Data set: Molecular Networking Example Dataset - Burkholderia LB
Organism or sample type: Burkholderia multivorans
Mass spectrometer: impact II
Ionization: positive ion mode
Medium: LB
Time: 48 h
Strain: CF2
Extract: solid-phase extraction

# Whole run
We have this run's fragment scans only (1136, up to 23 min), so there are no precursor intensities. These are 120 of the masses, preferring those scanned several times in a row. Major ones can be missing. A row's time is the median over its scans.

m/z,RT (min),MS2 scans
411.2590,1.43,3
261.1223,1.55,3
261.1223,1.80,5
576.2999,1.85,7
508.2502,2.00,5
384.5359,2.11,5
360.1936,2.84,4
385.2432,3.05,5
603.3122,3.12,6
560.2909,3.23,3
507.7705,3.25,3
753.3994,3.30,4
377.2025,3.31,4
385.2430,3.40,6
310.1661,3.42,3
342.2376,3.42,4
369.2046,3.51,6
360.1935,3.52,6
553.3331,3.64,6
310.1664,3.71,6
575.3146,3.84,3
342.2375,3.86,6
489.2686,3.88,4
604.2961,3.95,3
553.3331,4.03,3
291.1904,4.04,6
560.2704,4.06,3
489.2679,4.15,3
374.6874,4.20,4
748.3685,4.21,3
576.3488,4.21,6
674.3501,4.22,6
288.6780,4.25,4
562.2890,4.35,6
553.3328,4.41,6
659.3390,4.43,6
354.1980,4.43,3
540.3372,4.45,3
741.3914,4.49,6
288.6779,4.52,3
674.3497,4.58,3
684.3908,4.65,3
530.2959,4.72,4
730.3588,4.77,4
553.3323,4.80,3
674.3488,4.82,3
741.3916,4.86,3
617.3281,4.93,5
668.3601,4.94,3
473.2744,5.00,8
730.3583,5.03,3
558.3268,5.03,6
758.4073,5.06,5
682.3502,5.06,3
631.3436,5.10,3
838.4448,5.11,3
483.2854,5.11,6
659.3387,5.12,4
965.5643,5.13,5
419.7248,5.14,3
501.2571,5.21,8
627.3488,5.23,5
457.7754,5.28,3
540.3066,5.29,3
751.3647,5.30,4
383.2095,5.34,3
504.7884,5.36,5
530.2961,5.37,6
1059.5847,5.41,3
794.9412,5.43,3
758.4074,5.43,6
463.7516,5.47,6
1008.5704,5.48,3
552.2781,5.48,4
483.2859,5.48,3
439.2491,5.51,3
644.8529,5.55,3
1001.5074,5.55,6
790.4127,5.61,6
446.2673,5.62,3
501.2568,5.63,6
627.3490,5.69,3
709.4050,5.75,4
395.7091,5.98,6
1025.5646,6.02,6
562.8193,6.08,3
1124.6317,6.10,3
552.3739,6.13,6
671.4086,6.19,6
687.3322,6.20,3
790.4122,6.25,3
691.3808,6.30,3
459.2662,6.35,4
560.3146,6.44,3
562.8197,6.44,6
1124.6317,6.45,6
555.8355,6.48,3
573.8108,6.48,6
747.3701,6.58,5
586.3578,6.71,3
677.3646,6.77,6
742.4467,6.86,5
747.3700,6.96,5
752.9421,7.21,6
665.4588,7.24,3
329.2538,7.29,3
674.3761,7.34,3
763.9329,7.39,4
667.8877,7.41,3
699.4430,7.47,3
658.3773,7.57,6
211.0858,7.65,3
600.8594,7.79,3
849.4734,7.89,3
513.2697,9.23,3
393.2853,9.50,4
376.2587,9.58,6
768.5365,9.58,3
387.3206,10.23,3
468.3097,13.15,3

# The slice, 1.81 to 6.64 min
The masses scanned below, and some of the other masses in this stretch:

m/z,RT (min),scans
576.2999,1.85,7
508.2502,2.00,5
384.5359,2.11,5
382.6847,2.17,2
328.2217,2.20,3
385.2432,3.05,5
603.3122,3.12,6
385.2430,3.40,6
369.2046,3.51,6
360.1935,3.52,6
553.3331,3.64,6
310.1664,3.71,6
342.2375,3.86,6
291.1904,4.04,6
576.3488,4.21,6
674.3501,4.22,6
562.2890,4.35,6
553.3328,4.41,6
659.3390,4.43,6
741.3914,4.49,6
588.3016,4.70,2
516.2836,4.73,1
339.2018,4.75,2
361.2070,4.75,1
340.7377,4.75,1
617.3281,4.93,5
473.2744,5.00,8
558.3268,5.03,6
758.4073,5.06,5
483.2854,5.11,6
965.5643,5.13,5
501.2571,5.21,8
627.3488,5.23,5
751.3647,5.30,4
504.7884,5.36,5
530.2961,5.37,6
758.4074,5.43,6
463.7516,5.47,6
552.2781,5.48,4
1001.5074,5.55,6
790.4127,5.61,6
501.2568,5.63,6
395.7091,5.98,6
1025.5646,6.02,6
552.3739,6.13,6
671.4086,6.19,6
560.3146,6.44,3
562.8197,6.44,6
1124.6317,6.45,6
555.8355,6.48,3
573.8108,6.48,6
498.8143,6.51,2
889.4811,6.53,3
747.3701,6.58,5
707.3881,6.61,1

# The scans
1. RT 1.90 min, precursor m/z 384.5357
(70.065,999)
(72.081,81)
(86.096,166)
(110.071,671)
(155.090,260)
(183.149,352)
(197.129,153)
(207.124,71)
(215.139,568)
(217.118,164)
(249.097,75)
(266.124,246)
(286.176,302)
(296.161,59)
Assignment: By mass alone: 86.096 C5H12N+, 72.081 C4H10N+, 70.065 C4H8N+. Commonly read as 86.096 (leucine or isoleucine immonium), 70.065 (proline immonium), though other structures fit. No formula scored well. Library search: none.

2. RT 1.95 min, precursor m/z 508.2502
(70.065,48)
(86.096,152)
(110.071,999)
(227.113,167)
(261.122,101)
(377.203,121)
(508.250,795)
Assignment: C22H34N7O7+; most likely C22H33N7O7 as [M+H]+. No structure assigned. Likely class: Polypeptides. This scan alone may not settle the call.
Ranked candidates for C22H33N7O7 [M+H]+:
  CCC(C)C(NC(=O)CNC(=O)C1CCC(=O)N1)C(=O)NC(Cc1cnc[nH]1)C(=O)NC(C)C(=O)O (in silico): 0.17
  something else: 0.83
Peak assignments:
  508.250 C22H34N7O7+ precursor
  261.122 C14H17N2O3+
  110.071 C5H8N3+
  86.096 C5H12N+
  70.065 C4H8N+

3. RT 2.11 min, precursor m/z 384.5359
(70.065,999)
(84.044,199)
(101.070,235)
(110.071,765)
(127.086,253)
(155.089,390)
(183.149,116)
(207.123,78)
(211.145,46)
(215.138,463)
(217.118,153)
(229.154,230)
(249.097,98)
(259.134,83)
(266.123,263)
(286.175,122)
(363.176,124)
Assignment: By mass alone: 101.070 C4H9N2O+, 70.065 C4H8N+. Commonly read as 70.065 (proline immonium), though other structures fit. No formula scored well. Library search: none.

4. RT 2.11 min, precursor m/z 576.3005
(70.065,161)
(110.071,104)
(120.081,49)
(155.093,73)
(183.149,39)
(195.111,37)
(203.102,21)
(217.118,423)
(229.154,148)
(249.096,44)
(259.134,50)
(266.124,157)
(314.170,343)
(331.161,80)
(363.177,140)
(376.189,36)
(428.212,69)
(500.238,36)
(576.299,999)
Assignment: By mass alone: 120.081 C8H10N+, 70.065 C4H8N+. Commonly read as 70.065 (proline immonium), though other structures fit. No formula scored well. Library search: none.

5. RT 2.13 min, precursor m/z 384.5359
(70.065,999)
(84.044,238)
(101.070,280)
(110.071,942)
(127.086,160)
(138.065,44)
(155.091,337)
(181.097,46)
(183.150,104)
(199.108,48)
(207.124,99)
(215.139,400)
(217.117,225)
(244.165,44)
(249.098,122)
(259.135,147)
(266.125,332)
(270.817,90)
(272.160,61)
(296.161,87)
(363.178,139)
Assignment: By mass alone: 101.070 C4H9N2O+, 70.065 C4H8N+. Commonly read as 70.065 (proline immonium), though other structures fit. No formula scored well. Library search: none.

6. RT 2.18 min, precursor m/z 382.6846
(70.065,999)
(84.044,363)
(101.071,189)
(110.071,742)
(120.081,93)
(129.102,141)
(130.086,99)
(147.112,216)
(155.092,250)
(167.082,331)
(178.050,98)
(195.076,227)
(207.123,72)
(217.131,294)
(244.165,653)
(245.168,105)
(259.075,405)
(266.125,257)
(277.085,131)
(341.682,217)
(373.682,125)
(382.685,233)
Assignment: By mass alone: 120.081 C8H10N+, 101.071 C4H9N2O+, 84.044 C4H6NO+, 70.065 C4H8N+. Commonly read as 84.044 (glutamate or glutamine fragment), 70.065 (proline immonium), though other structures fit. No formula scored well. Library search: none.

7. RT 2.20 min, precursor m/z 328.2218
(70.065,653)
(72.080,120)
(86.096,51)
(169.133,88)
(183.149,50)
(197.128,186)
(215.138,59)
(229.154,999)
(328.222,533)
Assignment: [M+H]+ of C16H29N3O4; a weak lead is Diprotin B, CC(C)CC(NC(=O)C1CCCN1C(=O)C(N)C(C)C)C(=O)O or something close to it. Likely class: Carboxylic acids and derivatives.
Ranked candidates for C16H29N3O4 [M+H]+:
  Diprotin B, CC(C)CC(NC(=O)C1CCCN1C(=O)C(N)C(C)C)C(=O)O: 0.30
  CCC(C)C(NC(=O)C1CCCN1C(=O)C(N)C(C)C)C(=O)O: 0.11
  something else: 0.59
Peak assignments:
  328.222 C16H30N3O4+ precursor
  229.154 C11H21N2O3+ (loss of C5H9NO)
  215.138 C10H19N2O3+
  197.128 C10H17N2O2+
  169.133 C9H17N2O+
  86.096 C5H12N+
  72.080 C4H10N+
  70.065 C4H8N+

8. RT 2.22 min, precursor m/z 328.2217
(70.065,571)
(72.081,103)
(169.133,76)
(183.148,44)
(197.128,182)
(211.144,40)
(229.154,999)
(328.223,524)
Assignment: [M+H]+ of C16H29N3O4; a weak lead is Diprotin B, CC(C)CC(NC(=O)C1CCCN1C(=O)C(N)C(C)C)C(=O)O or something close to it. Likely class: Carboxylic acids and derivatives.
Ranked candidates for C16H29N3O4 [M+H]+:
  Diprotin B, CC(C)CC(NC(=O)C1CCCN1C(=O)C(N)C(C)C)C(=O)O: 0.30
  CCC(C)C(NC(=O)C1CCCN1C(=O)C(N)C(C)C)C(=O)O: 0.11
  something else: 0.59
Peak assignments:
  328.223 C16H30N3O4+ precursor
  229.154 C11H21N2O3+ (loss of C5H9NO)
  211.144 C11H19N2O2+
  197.128 C10H17N2O2+
  169.133 C9H17N2O+
  72.081 C4H10N+
  70.065 C4H8N+

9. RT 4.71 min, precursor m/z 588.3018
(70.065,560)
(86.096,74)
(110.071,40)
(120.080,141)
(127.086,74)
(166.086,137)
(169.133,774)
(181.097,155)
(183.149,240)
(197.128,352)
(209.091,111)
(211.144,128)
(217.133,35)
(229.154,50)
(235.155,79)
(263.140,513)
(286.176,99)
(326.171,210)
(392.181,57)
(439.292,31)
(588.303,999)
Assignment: C29H42N5O8+; most likely C29H41N5O8 as [M+H]+. No structure assigned.
Ranked candidates for C29H41N5O8 [M+H]+:
  CC(C)C(NC(=O)C1CCCN1)C(=O)NC(CCC(=O)O)C(=O)N1CCCC1C(=O)NC(Cc1ccccc1)C(=O)O: 0.50
  something else: 0.50
Peak assignments:
  588.303 C29H42N5O8+ precursor
  326.171 C15H24N3O5+
  286.176 C13H24N3O4+
  229.154 C11H21N2O3+
  217.133 C13H17N2O+
  211.144 C11H19N2O2+
  209.091 C10H13N2O3+
  197.128 C10H17N2O2+
  181.097 C9H13N2O2+
  169.133 C9H17N2O+
  166.086 C9H12NO2+
  127.086 C6H11N2O+
  120.080 C8H10N+
  110.071 C5H8N3+
  86.096 C5H12N+
  70.065 C4H8N+

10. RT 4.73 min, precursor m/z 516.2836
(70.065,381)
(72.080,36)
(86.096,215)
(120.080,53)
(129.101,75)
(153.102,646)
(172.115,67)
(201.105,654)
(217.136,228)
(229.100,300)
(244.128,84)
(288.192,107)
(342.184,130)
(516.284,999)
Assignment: C23H42N5O6S+; most likely C23H41N5O6S as [M+H]+. No structure assigned. Likely class: Polypeptides.
Ranked candidates for C23H41N5O6S [M+H]+:
  CSCCC(NC(=O)C1CCCN1)C(=O)NC(CC(C)C)C(=O)NCC(=O)NC(C(=O)O)C(C)C (in silico): 0.13
  CCC(C)C(NC(=O)C(CCSC)NC(=O)C1CCCN1)C(=O)NCC(=O)NC(C(=O)O)C(C)C (in silico): 0.03
  something else: 0.84
Peak assignments:
  516.284 C23H42N5O6S+ precursor
  244.128 C10H18N3O4+
  217.136 C10H21N2OS+
  201.105 C9H17N2OS+
  172.115 C9H18NS+
  153.102 C8H13N2O+
  129.101 C6H13N2O+
  120.080 C8H10N+
  86.096 C5H12N+
  72.080 C4H10N+
  70.065 C4H8N+

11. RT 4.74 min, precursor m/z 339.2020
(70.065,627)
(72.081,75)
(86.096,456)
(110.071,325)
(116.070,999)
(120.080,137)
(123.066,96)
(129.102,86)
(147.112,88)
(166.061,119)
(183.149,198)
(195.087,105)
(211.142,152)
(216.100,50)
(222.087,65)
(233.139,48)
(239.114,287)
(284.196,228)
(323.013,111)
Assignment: Ion formula probably C16H27N4O4+.
Peak assignments:
  284.196 C14H26N3O3+ (loss of C2HNO)
  239.114 C10H15N4O3+
  233.139 C12H17N4O+
  222.087 C10H12N3O3+
  216.100 C13H14NO2+
  195.087 C8H11N4O2+
  166.061 C7H8N3O2+
  147.112 C6H15N2O2+
  129.102 C6H13N2O+
  120.080 C8H10N+
  116.070 C5H10NO2+
  110.071 C5H8N3+
  86.096 C5H12N+
  72.081 C4H10N+
  70.065 C4H8N+

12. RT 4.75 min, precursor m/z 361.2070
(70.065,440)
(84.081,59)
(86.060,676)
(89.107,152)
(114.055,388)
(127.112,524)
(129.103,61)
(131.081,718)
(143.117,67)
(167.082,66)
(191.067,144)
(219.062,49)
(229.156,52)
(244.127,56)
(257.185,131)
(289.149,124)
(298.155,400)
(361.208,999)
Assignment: By mass alone: 114.055 C5H8NO2+, 89.107 C4H13N2+, 86.060 C4H8NO+, 84.081 C5H10N+, 70.065 C4H8N+. Commonly read as 70.065 (proline immonium), though other structures fit. Tentative formulas, best first: C15H29N4O6+ 0.11. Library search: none.

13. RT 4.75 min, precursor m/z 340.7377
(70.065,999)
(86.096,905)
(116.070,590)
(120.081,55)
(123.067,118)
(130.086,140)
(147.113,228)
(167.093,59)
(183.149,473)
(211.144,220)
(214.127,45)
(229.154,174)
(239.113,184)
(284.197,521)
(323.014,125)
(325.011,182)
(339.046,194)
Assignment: By mass alone: 120.081 C8H10N+, 116.070 C5H10NO2+, 86.096 C5H12N+, 70.065 C4H8N+. Commonly read as 86.096 (leucine or isoleucine immonium), 70.065 (proline immonium), though other structures fit. No formula scored well. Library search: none.

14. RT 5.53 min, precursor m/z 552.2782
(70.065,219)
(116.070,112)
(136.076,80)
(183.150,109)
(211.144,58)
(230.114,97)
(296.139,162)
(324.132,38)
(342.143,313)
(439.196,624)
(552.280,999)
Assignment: C27H39N5NaO6+; most likely C27H39N5O6 as [M+Na]+. No structure assigned.
Ranked candidates for C27H39N5O6 [M+Na]+:
  CC(C)CC(NC(=O)C1CCCN1C(=O)C(Cc1ccccc1)NC(=O)C1CCCN1C(=O)CN)C(=O)O: 0.06
  CCC(C)C(NC(=O)C1CCCN1C(=O)C(Cc1ccccc1)NC(=O)C1CCCN1C(=O)CN)C(=O)O: 0.06
  CCC(C)C(NC(=O)C1CCCN1C(=O)C(Cc1ccccc1)NC(=O)CNC(=O)C1CCCN1)C(=O)O (in silico): 0.05
  something else: 0.83
Peak assignments:
  552.280 C27H39N5NaO6+ precursor
  136.076 C8H10NO+
  116.070 C5H10NO2+
  70.065 C4H8N+

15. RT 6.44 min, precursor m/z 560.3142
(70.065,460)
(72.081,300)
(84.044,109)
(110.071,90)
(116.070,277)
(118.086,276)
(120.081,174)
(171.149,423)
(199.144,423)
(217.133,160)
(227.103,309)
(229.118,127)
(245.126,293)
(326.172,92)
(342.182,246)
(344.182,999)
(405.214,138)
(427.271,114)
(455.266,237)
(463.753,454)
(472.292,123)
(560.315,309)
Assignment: By mass alone: 120.081 C8H10N+, 118.086 C5H12NO2+, 116.070 C5H10NO2+, 72.081 C4H10N+, 70.065 C4H8N+. Commonly read as 120.081 (phenylalanine immonium), 70.065 (proline immonium), though other structures fit. No formula scored well. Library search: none.

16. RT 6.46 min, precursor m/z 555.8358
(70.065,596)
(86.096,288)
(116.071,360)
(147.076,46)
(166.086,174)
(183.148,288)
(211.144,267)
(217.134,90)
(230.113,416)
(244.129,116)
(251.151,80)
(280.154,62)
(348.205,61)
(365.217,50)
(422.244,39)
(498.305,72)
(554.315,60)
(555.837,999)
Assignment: By mass alone: 116.071 C5H10NO2+, 86.096 C5H12N+, 70.065 C4H8N+. Commonly read as 86.096 (leucine or isoleucine immonium), 70.065 (proline immonium), though other structures fit. No formula scored well. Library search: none.

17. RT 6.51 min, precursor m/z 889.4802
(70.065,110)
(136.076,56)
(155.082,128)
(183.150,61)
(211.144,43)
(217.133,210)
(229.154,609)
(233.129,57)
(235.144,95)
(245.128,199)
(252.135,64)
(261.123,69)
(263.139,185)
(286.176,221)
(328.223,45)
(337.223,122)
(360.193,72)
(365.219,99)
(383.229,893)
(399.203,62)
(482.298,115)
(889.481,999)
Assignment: [M+H]+ of C46H64N8O10; a weak lead is CCC(C)C(NC(=O)C1CCCN1C(=O)CNC(=O)C1CCCN1C(=O)C(Cc1ccccc1)NC(=O)C1CCCN1C(=O)C(Cc1ccc(O)cc1)NC(=O)C(N)C(C)C)C(=O)O or something close to it. Likely class: Carboxylic acids and derivatives.
Ranked candidates for C46H64N8O10 [M+H]+:
  CCC(C)C(NC(=O)C1CCCN1C(=O)CNC(=O)C1CCCN1C(=O)C(Cc1ccccc1)NC(=O)C1CCCN1C(=O)C(Cc1ccc(O)cc1)NC(=O)C(N)C(C)C)C(=O)O: 0.37
  CCC(C)C(NC(=O)C1CCCN1C(=O)CNC(=O)C1CCCN1C(=O)C(Cc1ccccc1)NC(=O)C1CCCN1C(=O)C(NC(=O)C(N)Cc1ccc(O)cc1)C(C)C)C(=O)O (in silico): 0.03
  something else: 0.60
Peak assignments:
  889.481 C46H65N8O10+ precursor
  263.139 C14H19N2O3+
  252.135 C12H18N3O3+
  235.144 C13H19N2O2+
  233.129 C13H17N2O2+
  229.154 C11H21N2O3+
  217.133 C13H17N2O+
  211.144 C11H19N2O2+
  155.082 C7H11N2O2+
  136.076 C8H10NO+
  70.065 C4H8N+

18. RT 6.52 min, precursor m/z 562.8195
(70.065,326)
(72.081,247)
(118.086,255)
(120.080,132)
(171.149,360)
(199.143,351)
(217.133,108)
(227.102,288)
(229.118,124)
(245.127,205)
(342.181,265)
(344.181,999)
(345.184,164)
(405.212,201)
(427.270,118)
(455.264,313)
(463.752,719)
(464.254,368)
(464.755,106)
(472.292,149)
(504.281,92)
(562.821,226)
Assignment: By mass alone: 118.086 C5H12NO2+, 72.081 C4H10N+, 70.065 C4H8N+. Commonly read as 70.065 (proline immonium), though other structures fit. No formula scored well. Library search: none.

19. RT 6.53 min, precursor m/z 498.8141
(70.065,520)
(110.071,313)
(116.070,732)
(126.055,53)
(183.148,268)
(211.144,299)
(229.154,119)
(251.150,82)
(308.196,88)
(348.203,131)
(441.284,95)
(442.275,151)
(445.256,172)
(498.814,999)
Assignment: By mass alone: 116.070 C5H10NO2+, 70.065 C4H8N+. Commonly read as 70.065 (proline immonium), though other structures fit. No formula scored well. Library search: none.

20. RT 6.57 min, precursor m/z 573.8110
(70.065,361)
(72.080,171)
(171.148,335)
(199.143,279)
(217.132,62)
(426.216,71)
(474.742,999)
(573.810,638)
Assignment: By mass alone: 72.080 C4H10N+, 70.065 C4H8N+. Commonly read as 70.065 (proline immonium), though other structures fit. No formula scored well. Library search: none.

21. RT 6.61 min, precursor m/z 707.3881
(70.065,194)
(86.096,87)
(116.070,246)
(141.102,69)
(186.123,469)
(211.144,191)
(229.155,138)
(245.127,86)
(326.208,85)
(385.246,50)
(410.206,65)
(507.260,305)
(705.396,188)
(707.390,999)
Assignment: By mass alone: 116.070 C5H10NO2+, 86.096 C5H12N+, 70.065 C4H8N+. Commonly read as 86.096 (leucine or isoleucine immonium), 70.065 (proline immonium), though other structures fit. No formula scored well. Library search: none.

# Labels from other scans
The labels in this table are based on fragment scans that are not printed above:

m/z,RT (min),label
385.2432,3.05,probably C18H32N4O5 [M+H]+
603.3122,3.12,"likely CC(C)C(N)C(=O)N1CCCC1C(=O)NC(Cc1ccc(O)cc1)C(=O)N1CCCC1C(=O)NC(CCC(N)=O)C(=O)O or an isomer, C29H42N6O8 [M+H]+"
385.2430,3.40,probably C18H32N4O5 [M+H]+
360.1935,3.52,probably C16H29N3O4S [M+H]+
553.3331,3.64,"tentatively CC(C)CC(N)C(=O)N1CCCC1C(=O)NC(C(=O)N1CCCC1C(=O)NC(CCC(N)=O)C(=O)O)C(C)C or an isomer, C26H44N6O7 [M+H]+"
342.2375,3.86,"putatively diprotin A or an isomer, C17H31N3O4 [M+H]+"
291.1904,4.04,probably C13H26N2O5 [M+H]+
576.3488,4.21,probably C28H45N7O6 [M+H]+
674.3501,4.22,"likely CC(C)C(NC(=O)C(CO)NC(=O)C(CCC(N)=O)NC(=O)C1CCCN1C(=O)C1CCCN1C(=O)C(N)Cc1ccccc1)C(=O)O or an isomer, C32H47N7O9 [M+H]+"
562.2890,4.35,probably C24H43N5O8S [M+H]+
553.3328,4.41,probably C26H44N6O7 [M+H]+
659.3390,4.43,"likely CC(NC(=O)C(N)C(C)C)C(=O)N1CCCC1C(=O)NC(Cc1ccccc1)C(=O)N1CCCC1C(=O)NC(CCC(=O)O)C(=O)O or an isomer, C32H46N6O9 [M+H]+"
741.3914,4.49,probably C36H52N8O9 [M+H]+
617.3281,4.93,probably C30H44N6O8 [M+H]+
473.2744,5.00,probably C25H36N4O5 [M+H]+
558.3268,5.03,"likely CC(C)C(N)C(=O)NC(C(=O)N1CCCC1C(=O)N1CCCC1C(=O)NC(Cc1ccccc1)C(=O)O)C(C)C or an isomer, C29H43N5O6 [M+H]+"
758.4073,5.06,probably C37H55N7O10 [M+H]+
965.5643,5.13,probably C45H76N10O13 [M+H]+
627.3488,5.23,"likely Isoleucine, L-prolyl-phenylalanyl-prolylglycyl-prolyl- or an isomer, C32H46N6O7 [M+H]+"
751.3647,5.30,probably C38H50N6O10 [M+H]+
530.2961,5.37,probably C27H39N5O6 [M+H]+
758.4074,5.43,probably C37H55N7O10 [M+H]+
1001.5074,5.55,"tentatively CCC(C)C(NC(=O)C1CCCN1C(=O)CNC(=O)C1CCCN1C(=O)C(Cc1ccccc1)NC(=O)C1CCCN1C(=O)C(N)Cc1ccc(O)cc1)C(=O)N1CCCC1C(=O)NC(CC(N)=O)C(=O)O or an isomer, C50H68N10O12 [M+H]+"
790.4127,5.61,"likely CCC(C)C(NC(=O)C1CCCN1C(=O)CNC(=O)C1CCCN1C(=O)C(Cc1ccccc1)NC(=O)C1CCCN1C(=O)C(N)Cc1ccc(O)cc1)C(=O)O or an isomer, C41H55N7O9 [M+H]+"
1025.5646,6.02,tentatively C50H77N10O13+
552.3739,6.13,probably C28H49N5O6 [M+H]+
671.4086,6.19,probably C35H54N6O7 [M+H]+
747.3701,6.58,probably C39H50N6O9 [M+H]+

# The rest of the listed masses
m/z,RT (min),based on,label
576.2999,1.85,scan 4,unknown
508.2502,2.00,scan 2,probably C22H33N7O7 [M+H]+
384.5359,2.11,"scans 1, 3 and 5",unknown
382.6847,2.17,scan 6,unknown
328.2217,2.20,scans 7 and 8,"tentatively Diprotin B or an isomer, C16H29N3O4 [M+H]+"
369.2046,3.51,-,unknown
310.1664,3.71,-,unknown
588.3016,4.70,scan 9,probably C29H41N5O8 [M+H]+
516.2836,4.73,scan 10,probably C23H41N5O6S [M+H]+
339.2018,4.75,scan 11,tentatively C16H27N4O4+
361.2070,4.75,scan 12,unknown
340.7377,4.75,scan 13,unknown
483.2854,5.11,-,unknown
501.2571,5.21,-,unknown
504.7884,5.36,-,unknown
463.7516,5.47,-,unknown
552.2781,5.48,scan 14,probably C27H39N5O6 [M+Na]+
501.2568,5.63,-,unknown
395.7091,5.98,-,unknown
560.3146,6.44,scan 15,unknown
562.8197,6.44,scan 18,unknown
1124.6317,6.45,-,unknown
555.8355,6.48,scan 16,unknown
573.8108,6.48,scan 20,unknown
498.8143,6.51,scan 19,unknown
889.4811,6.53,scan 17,"tentatively CCC(C)C(NC(=O)C1CCCN1C(=O)CNC(=O)C1CCCN1C(=O)C(Cc1ccccc1)NC(=O)C1CCCN1C(=O)C(Cc1ccc(O)cc1)NC(=O)C(N)C(C)C)C(=O)O or an isomer, C46H64N8O10 [M+H]+"
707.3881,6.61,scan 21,unknown